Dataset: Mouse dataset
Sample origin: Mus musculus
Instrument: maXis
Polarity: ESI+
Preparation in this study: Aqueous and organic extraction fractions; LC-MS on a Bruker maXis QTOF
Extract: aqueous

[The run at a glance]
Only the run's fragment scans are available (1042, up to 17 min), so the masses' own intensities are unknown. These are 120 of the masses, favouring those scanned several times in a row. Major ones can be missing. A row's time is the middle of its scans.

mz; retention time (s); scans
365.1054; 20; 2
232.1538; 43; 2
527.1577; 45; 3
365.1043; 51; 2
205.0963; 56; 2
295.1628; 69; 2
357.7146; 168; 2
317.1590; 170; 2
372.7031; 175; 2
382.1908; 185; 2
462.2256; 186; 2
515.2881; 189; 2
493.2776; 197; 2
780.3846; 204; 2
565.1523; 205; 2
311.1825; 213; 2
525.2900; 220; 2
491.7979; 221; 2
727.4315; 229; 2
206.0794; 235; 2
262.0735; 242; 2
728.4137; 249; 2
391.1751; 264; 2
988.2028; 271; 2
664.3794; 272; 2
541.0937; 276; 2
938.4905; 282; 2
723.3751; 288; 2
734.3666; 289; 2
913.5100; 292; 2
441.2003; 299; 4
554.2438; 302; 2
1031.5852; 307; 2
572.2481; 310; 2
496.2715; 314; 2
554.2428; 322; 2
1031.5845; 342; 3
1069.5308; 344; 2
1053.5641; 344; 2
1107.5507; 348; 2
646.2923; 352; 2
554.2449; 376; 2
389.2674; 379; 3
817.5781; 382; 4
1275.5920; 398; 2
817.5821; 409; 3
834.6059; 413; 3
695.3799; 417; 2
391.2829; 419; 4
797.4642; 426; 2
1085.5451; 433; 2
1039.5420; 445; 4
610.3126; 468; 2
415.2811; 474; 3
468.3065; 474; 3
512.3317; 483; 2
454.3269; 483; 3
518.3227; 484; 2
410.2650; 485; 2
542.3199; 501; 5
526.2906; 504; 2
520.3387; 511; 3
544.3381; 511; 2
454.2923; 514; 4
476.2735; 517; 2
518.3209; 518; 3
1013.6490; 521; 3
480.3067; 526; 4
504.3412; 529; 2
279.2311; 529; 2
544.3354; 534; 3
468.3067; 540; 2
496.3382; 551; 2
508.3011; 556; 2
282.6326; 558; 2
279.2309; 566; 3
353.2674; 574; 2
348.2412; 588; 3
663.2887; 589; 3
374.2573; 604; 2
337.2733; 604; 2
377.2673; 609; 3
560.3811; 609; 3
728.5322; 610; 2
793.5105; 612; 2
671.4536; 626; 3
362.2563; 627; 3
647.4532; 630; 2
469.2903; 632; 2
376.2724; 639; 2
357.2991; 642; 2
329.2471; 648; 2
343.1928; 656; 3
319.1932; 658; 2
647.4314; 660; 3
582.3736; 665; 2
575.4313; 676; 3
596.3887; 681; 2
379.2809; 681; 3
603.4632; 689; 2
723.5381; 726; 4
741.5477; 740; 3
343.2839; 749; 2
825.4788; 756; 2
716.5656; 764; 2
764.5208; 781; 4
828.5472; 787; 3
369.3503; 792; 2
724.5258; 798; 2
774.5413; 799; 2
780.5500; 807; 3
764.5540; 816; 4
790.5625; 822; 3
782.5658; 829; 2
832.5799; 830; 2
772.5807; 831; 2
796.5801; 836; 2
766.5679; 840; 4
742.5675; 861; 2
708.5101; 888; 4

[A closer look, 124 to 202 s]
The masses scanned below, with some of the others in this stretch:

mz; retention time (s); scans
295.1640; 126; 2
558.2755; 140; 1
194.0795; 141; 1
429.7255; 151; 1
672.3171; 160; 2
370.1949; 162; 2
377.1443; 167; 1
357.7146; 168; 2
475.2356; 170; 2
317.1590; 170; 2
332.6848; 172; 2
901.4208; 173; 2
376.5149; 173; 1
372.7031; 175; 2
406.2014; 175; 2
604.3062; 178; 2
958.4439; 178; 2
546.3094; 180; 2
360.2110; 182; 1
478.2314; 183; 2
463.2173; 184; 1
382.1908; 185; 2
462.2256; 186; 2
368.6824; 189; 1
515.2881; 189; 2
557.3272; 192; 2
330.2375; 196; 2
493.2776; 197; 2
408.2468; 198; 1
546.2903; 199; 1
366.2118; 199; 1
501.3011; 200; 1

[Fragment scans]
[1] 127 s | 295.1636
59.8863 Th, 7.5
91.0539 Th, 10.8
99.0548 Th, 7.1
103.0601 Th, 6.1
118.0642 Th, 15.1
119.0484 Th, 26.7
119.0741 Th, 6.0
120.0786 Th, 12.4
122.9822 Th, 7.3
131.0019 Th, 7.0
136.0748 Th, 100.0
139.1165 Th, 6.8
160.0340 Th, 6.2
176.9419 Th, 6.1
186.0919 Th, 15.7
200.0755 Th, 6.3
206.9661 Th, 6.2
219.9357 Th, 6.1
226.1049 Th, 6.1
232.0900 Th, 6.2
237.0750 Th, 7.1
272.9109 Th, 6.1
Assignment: [M+H]+ of C15H22N2O4; a weak lead is H-Leu-Tyr-OH, CC(C)CC(N)C(=O)NC(Cc1ccc(O)cc1)C(=O)O or something close to it. Likely class: Carboxylic acids and derivatives.
Peaks:
  m/z 91.0539 C7H7+
  m/z 99.0548 C4H7N2O+ (C11H16O3 lost)
  m/z 118.0642 C8H8N+ (C7H15NO4 lost)
  m/z 119.0484 C8H7O+ (C7H16N2O3 lost)
  m/z 136.0748 C8H10NO+ (C7H13NO3 lost)
  m/z 186.0919 C12H12NO+

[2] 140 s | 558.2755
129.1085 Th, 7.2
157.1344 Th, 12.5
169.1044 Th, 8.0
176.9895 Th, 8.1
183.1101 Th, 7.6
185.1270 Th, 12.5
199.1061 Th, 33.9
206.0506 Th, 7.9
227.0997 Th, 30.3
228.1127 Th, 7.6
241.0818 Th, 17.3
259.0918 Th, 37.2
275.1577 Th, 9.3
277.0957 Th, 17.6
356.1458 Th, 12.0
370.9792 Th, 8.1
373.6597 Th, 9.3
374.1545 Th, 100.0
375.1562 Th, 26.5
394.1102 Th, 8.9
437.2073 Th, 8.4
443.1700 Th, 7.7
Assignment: Ion formula probably C24H40N5O10+.
Peaks:
  m/z 185.1270 C9H17N2O2+
  m/z 199.1061 C9H15N2O3+
  m/z 228.1127 C13H14N3O+
  m/z 241.0818 C10H13N2O5+
  m/z 259.0918 C10H15N2O6+
  m/z 277.0957 C17H13N2O2+
  m/z 374.1545 C15H24N3O8+ (C9H16N2O2 lost)

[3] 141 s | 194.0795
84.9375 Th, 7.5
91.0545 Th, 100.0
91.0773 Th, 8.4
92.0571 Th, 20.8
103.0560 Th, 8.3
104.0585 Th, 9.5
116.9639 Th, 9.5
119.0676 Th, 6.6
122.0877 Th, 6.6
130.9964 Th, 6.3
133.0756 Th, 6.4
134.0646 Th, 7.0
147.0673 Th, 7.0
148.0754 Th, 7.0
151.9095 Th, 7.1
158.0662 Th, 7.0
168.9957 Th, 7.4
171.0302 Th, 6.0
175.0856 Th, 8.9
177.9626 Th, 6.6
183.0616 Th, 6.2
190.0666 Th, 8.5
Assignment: Ion formula probably C10H12NO3+.
Peaks:
  m/z 91.0545 C7H7+ (C3H5NO3 lost)
  m/z 148.0754 C9H10NO+ (CH2O2 lost)

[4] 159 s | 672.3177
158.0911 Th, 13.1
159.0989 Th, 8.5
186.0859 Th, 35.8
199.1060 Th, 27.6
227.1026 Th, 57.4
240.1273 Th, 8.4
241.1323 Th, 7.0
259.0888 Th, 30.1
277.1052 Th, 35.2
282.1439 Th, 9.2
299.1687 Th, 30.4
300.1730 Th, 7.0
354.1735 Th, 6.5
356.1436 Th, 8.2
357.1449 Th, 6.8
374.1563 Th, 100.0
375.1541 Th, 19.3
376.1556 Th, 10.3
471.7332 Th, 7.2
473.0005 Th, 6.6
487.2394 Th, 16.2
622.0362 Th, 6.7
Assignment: Likely formula C28H45N7O12 ([M+H]+, ion C28H46N7O12+). Likely class: Polypeptides.
Peaks:
  m/z 158.0911 C6H12N3O2+
  m/z 186.0859 C7H12N3O3+
  m/z 241.1323 C15H17N2O+
  m/z 375.1541 C19H23N2O6+

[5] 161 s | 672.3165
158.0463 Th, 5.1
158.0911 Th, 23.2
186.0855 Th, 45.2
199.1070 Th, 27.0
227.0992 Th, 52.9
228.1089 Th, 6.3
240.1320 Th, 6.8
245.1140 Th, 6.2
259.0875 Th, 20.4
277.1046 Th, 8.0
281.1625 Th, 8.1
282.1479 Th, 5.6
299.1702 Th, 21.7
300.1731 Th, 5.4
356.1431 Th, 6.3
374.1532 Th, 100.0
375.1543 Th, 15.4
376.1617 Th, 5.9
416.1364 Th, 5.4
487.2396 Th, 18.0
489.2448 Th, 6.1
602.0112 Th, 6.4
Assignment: Likely formula C28H45N7O12 ([M+H]+, ion C28H46N7O12+). Likely class: Polypeptides.
Peaks:
  m/z 158.0463 C7H4N5+
  m/z 158.0911 C6H12N3O2+
  m/z 199.1070 C9H15N2O3+
  m/z 228.1089 C8H14N5O3+
  m/z 282.1479 C18H20NO2+
  m/z 416.1364 C10H22N7O11+

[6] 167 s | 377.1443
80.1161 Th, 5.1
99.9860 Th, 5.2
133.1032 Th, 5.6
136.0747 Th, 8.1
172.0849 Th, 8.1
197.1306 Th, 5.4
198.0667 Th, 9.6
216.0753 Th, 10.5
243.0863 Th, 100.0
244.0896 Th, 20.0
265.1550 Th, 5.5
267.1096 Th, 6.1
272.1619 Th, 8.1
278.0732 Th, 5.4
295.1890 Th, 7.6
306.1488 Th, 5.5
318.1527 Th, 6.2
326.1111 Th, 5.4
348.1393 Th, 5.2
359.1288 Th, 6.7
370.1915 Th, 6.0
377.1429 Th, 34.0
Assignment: [M+H]+ of C17H20N4O6, probably Riboflavin, Cc1cc2nc3c(=O)[nH]c(=O)nc-3n(CC(O)C(O)C(O)CO)c2cc1C. Likely class: Pteridines and derivatives.
Structure candidates for C17H20N4O6 [M+H]+, most likely first:
  Riboflavin, Cc1cc2nc3c(=O)[nH]c(=O)nc-3n(CC(O)C(O)C(O)CO)c2cc1C: 71%
  Cc1cc2nc(-c3nnco3)c(=O)n(CC(O)C(O)C(O)CO)c2cc1C: 9%
  Cc1cc2nc3[nH]c(=O)n(CC(O)C(O)C(O)CO)c(=O)c3nc2cc1C: 4%
  Cc1cccc2c1nc1c(=O)n(C)c(=O)nc-1n2CC(O)C(O)C(O)CO: 4%
  not listed: 12%
Peaks:
  m/z 136.0747 C8H10NO+
  m/z 197.1306 C15H17+ (C2H4N4O6 lost)
  m/z 216.0753 C11H10N3O2+ (C6H11NO4 lost)
  m/z 265.1550 C14H21N2O3+ (C3N2O3 lost)
  m/z 377.1429 C17H21N4O6+ (precursor)

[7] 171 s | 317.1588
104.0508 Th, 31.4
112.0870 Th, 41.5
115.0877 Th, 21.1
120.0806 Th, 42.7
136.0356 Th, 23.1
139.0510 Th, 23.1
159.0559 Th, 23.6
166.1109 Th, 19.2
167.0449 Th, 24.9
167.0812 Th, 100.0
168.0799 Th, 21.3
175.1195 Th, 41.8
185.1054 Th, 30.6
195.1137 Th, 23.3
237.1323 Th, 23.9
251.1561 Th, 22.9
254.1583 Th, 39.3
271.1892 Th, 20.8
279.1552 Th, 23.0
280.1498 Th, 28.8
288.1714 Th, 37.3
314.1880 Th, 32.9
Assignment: Fragments with one fitting formula: 120.0806 C8H10N+. Possible markers: 120.0806 (phenylalanine immonium).

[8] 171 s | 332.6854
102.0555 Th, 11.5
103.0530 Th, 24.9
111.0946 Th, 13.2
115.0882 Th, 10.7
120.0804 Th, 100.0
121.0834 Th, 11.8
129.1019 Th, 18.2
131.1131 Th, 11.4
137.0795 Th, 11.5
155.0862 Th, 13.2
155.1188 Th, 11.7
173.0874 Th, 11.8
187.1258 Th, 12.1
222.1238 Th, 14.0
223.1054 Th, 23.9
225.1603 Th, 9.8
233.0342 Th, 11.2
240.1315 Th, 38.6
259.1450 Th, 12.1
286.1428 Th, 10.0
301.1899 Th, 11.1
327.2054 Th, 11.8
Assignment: Fragments with one fitting formula: 120.0804 C8H10N+, 102.0555 C4H8NO2+. Possible markers: 120.0804 (phenylalanine immonium).

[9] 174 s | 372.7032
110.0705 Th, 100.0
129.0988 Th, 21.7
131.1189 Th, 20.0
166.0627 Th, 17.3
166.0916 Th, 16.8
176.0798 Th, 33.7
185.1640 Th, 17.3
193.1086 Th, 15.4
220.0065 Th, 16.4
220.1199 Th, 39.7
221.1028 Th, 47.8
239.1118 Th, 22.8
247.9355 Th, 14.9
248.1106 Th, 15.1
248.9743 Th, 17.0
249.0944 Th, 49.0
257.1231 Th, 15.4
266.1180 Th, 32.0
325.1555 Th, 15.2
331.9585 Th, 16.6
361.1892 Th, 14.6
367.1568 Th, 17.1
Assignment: Fragments with one fitting formula: 110.0705 C5H8N3+. Possible markers: 110.0705 (histidine immonium).

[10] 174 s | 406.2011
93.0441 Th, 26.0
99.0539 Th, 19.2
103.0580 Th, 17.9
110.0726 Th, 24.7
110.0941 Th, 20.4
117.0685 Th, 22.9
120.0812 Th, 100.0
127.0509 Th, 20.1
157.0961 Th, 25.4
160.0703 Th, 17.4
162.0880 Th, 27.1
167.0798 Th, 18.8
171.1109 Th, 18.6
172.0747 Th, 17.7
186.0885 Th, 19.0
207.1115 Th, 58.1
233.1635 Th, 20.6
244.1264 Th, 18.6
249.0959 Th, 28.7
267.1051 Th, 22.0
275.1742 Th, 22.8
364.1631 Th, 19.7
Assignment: Fragments with one fitting formula: 120.0812 C8H10N+, 93.0441 C5H5N2+. Possible markers: 120.0812 (phenylalanine immonium).

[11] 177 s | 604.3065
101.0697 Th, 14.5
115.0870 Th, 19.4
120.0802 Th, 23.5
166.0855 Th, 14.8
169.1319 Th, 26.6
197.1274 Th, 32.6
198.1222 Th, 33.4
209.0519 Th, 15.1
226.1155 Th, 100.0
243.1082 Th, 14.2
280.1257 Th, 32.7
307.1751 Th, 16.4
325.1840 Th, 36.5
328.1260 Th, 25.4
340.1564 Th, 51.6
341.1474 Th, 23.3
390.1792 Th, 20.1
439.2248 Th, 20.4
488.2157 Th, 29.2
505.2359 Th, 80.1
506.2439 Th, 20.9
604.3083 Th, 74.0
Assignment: Fragments with one fitting formula: 120.0802 C8H10N+, 115.0870 C5H11N2O+, 101.0697 C4H9N2O+. Possible markers: 120.0802 (phenylalanine immonium).

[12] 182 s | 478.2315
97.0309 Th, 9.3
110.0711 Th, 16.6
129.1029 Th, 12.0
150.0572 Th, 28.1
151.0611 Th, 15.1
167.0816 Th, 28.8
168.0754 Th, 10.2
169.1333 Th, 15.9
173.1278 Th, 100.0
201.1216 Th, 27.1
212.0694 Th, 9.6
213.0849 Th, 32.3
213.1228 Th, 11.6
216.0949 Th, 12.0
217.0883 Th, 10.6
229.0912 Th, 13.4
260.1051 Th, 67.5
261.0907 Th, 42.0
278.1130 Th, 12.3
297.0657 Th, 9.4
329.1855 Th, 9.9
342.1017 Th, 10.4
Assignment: Fragments with one fitting formula: 129.1029 C6H13N2O+.

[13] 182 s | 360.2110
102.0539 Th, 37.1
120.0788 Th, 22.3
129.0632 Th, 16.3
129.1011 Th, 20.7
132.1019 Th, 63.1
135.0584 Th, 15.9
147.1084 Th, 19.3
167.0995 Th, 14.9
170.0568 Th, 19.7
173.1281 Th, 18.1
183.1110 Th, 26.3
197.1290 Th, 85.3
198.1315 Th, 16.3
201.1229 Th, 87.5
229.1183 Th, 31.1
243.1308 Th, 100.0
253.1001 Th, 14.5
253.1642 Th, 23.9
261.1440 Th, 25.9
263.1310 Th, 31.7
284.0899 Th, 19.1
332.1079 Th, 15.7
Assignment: Ion formula probably C16H30N3O6+.
Structure candidates for C16H29N3O6 [M+H]+, most likely first:
  Val-Glu-Leu, CC(C)CC(NC(=O)C(CCC(=O)O)NC(=O)C(N)C(C)C)C(=O)O: 7%
  Val-Glu-Ile, CCC(C)C(NC(=O)C(CCC(=O)O)NC(=O)C(N)C(C)C)C(=O)O: 6%
  CCCC(N)C(=O)NC(CCC(=O)O)C(=O)NC(C(=O)O)C(C)CC (in silico): 4%
  CCCC(N)C(=O)NC(CCC(=O)O)C(=O)NC(CC(C)C)C(=O)O (in silico): 4%
  not listed: 79%
Peaks:
  m/z 102.0539 C4H8NO2+
  m/z 129.1011 C6H13N2O+
  m/z 132.1019 C6H14NO2+
  m/z 170.0568 C8H10O4+•
  m/z 173.1281 C8H17N2O2+ (C8H13NO4 lost)
  m/z 183.1110 C9H15N2O2+ (C7H15NO4 lost)
  m/z 197.1290 C10H17N2O2+ (C6H13NO4 lost)
  m/z 201.1229 C9H17N2O3+ (C7H13NO3 lost)
  m/z 229.1183 C10H17N2O4+ (C6H13NO2 lost)
  m/z 253.1642 C11H25O6+ (C5H5N3 lost)
  m/z 261.1440 C11H21N2O5+ (C5H9NO lost)

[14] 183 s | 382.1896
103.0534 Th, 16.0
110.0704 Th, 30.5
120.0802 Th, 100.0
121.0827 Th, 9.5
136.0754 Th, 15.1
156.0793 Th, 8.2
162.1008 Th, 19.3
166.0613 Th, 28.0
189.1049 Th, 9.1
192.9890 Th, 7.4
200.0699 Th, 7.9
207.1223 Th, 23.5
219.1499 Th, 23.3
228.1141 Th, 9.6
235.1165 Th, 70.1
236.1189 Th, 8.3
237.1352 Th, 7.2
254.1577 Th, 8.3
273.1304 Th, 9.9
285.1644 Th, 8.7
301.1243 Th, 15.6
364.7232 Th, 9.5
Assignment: Fragments with one fitting formula: 120.0802 C8H10N+, 110.0704 C5H8N3+, 103.0534 C8H7+. Possible markers: 120.0802 (phenylalanine immonium), 110.0704 (histidine immonium).

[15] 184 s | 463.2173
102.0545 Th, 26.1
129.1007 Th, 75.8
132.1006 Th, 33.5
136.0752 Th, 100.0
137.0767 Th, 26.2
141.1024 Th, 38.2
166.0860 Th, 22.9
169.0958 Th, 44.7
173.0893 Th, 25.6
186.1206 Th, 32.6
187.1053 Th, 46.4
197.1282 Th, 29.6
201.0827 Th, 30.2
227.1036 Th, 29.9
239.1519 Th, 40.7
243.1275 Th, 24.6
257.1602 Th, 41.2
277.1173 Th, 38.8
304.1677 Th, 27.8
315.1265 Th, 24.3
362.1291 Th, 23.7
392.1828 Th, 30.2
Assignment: Fragments with one fitting formula: 141.1024 C7H13N2O+, 102.0545 C4H8NO2+.

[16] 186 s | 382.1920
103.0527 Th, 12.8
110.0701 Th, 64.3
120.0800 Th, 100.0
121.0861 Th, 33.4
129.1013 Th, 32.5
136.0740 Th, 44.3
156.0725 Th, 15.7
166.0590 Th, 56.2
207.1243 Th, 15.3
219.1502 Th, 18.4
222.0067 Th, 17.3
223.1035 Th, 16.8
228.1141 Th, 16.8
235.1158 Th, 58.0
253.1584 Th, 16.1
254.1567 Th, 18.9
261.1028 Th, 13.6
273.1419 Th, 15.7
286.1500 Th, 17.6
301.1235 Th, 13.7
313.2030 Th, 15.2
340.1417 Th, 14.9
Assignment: Ion formula probably C16H29N3NaO6+. Another ion of the same compound would help confirm this.
Peaks:
  m/z 120.0800 C8H10N+
  m/z 129.1013 C6H13N2O+
  m/z 136.0740 C6H11NNaO+
  m/z 166.0590 C5H9N3NaO2+
  m/z 207.1243 C12H17NO2+•
  m/z 223.1035 C9H16N2NaO3+ (C7H13NO3 lost)
  m/z 235.1158 C10H19O6+ (C6H10N3Na lost)

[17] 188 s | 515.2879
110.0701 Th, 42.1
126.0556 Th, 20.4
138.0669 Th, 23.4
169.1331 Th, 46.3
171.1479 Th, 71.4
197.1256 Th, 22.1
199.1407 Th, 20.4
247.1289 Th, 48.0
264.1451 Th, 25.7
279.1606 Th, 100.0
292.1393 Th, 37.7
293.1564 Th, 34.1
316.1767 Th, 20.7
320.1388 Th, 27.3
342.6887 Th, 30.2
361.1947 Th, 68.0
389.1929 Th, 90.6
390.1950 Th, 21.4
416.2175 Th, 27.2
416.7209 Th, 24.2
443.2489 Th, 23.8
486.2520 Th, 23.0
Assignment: Fragments with one fitting formula: 126.0556 C6H8NO2+.

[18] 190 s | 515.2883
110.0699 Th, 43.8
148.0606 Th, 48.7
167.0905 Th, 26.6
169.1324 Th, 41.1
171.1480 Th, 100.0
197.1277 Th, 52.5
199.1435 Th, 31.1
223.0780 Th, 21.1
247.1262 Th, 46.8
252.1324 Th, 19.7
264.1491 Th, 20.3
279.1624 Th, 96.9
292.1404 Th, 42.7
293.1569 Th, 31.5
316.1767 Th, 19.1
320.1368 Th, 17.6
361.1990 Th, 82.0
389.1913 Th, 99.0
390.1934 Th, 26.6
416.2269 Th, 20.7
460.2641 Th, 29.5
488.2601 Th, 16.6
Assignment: Not annotated.

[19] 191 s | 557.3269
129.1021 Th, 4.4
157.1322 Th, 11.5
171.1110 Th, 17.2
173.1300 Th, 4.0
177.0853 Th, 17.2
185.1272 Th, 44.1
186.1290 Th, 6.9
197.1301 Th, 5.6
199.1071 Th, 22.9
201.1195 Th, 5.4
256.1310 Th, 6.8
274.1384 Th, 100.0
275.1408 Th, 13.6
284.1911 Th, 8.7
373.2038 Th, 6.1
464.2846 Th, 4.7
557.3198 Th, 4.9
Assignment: Likely formula C25H44N6O8 ([M+H]+, ion C25H45N6O8+). Likely class: Polypeptides.
Peaks:
  m/z 129.1021 C6H13N2O+
  m/z 157.1322 C8H17N2O+
  m/z 185.1272 C9H17N2O2+
  m/z 199.1071 C9H15N2O3+
  m/z 274.1384 C11H20N3O5+
  m/z 284.1911 C9H26N5O5+
  m/z 373.2038 C11H29N6O8+ (C14H16 lost)
  m/z 464.2846 C23H38N5O5+ (C2H7NO3 lost)

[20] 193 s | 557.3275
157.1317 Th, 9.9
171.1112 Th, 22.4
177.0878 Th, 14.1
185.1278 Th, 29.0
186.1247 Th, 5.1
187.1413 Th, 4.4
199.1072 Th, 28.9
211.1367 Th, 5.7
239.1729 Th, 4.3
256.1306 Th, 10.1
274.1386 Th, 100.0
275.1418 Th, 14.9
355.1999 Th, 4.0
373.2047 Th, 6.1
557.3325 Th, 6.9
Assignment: Likely formula C25H44N6O8 ([M+H]+, ion C25H45N6O8+). Likely class: Polypeptides.
Peaks:
  m/z 177.0878 C7H9N6+
  m/z 185.1278 C9H17N2O2+
  m/z 199.1072 C9H15N2O3+
  m/z 274.1386 C11H20N3O5+
  m/z 557.3325 C25H45N6O8+ (precursor)

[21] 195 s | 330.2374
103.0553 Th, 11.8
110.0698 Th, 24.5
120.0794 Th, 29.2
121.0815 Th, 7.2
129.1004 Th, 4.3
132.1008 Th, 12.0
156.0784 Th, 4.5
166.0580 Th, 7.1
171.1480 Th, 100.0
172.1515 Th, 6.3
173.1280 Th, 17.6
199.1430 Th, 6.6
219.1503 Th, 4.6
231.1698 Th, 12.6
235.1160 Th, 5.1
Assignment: Likely formula C16H31N3O4 ([M+H]+, ion C16H32N3O4+).
Peaks:
  m/z 110.0698 C5H8N3+
  m/z 120.0794 C8H10N+
  m/z 132.1008 C6H14NO2+ (C10H18N2O2 lost)
  m/z 171.1480 C9H19N2O+ (C7H13NO3 lost)
  m/z 173.1280 C8H17N2O2+ (C8H15NO2 lost)
  m/z 199.1430 C10H19N2O2+ (C6H13NO2 lost)
  m/z 231.1698 C11H23N2O3+ (C5H9NO lost)

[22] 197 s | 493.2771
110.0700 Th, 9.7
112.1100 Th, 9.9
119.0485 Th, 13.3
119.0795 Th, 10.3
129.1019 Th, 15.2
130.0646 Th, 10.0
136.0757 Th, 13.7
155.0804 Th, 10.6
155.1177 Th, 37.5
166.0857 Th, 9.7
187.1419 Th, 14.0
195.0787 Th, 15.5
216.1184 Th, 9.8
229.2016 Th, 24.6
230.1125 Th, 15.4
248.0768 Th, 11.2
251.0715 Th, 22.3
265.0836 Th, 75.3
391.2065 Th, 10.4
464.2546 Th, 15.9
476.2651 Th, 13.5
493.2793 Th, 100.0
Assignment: Likely formula C28H36N4O4 ([M+H]+, ion C28H37N4O4+). This scan alone may not settle the call.
Structure candidates for C28H36N4O4 [M+H]+, most likely first:
  O=C1C2c3cc(ccc3OC2c2ccc(O)cc2)C2CC(O)=NCCCN1CCCCNCCCN2: 25%
  O=C1CC2NCCCNCCCCN(CCCN1)C(=O)C=Cc1ccc(O)c(c1)Oc1ccc2cc1: 9%
  O=C1CC2NCCCNCCCCN(CCCN1)C(=O)C1c3c(cccc32)OC1c1ccc(O)cc1: 8%
  O=C1CC2NCCCCNCCCN(CCCN1)C(=O)C1c3cc2ccc3OC1c1ccc(O)cc1: 4%
  not listed: 54%
Peaks:
  m/z 110.0700 C5H8N3+
  m/z 119.0485 C8H7O+
  m/z 129.1019 C6H13N2O+
  m/z 130.0646 C9H8N+
  m/z 136.0757 C8H10NO+
  m/z 155.0804 C7H11N2O2+
  m/z 155.1177 C8H15N2O+
  m/z 166.0857 C9H12NO2+
  m/z 229.2016 C11H25N4O+
  m/z 230.1125 C9H16N3O4+
  m/z 248.0768 C12H12N2O4+•
  m/z 464.2546 C27H34N3O4+ (CH3N lost)
  m/z 493.2793 C28H37N4O4+ (precursor)

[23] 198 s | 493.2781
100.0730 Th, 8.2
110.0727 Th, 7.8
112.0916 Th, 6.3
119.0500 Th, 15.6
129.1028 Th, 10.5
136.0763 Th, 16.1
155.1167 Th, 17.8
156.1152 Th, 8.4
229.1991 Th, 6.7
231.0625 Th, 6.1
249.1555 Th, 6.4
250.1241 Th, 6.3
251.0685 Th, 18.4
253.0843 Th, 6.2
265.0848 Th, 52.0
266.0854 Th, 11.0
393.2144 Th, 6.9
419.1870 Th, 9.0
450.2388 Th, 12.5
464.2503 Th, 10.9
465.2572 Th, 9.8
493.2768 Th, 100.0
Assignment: [M+H]+ of C28H36N4O4; a weak lead is O=C1C2c3cc(ccc3OC2c2ccc(O)cc2)C2CC(O)=NCCCN1CCCCNCCCN2 or something close to it. This scan alone may not settle the call.
Structure candidates for C28H36N4O4 [M+H]+, most likely first:
  O=C1C2c3cc(ccc3OC2c2ccc(O)cc2)C2CC(O)=NCCCN1CCCCNCCCN2: 28%
  O=C1CC2NCCCNCCCCN(CCCN1)C(=O)C=Cc1ccc(O)c(c1)Oc1ccc2cc1: 10%
  O=C1CC2NCCCNCCCCN(CCCN1)C(=O)C1c3c(cccc32)OC1c1ccc(O)cc1: 9%
  O=C1CC2NCCCCNCCCN(CCCN1)C(=O)C1c3cc2ccc3OC1c1ccc(O)cc1: 5%
  not listed: 48%
Peaks:
  m/z 129.1028 C6H13N2O+
  m/z 136.0763 C8H10NO+
  m/z 155.1167 C8H15N2O+
  m/z 231.0625 C11H9N3O3+•
  m/z 249.1555 C9H21N4O4+
  m/z 251.0685 C16H11O3+
  m/z 253.0843 C16H13O3+
  m/z 265.0848 C17H13O3+
  m/z 393.2144 C24H29N2O3+ (C4H8N2O lost)
  m/z 450.2388 C26H32N3O4+ (C2H5N lost)
  m/z 464.2503 C27H34N3O4+ (CH3N lost)
  m/z 493.2768 C28H37N4O4+ (precursor)

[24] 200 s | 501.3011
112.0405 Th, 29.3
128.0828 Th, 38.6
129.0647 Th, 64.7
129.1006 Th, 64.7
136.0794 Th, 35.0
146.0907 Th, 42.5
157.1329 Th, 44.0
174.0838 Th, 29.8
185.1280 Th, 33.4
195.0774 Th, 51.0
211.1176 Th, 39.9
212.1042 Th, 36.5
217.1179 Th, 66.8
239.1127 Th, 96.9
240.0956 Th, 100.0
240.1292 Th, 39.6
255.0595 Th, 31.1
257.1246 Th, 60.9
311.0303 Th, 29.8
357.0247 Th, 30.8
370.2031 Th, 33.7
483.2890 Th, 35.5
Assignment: Likely formula C22H40N6O7 ([M+H]+, ion C22H41N6O7+). This scan alone may not settle the call.
Peaks:
  m/z 129.0647 C5H9N2O2+
  m/z 157.1329 C8H17N2O+
  m/z 185.1280 C9H17N2O2+
  m/z 195.0774 C12H9N3+•
  m/z 240.1292 C6H18N5O5+
  m/z 255.0595 C10H11N2O6+
  m/z 257.1246 C10H17N4O4+
  m/z 483.2890 C22H39N6O6+ (H2O lost)

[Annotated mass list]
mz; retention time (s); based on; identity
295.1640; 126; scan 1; tentatively H-Leu-Tyr-OH or an isomer, C15H22N2O4 [M+H]+
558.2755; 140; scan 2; tentatively C24H40N5O10+
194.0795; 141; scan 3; tentatively C10H12NO3+
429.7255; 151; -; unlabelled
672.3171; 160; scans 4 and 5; probably C28H45N7O12 [M+H]+
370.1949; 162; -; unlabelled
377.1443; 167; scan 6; likely Riboflavin, C17H20N4O6 [M+H]+
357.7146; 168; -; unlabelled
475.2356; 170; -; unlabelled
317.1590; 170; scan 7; unlabelled
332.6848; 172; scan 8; unlabelled
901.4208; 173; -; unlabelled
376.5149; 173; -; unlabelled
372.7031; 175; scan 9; unlabelled
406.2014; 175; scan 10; unlabelled
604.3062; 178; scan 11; unlabelled
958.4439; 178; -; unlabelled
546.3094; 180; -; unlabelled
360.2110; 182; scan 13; tentatively C16H30N3O6+
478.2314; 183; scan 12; unlabelled
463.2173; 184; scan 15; unlabelled
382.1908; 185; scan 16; tentatively C16H29N3NaO6+
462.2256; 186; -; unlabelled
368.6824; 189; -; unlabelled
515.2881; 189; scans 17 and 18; unlabelled
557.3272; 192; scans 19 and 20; probably C25H44N6O8 [M+H]+
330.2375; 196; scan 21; probably C16H31N3O4 [M+H]+
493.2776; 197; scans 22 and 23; tentatively O=C1C2c3cc(ccc3OC2c2ccc(O)cc2)C2CC(O)=NCCCN1CCCCNCCCN2 or an isomer, C28H36N4O4 [M+H]+
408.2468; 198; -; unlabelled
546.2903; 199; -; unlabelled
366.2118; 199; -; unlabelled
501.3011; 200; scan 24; probably C22H40N6O7 [M+H]+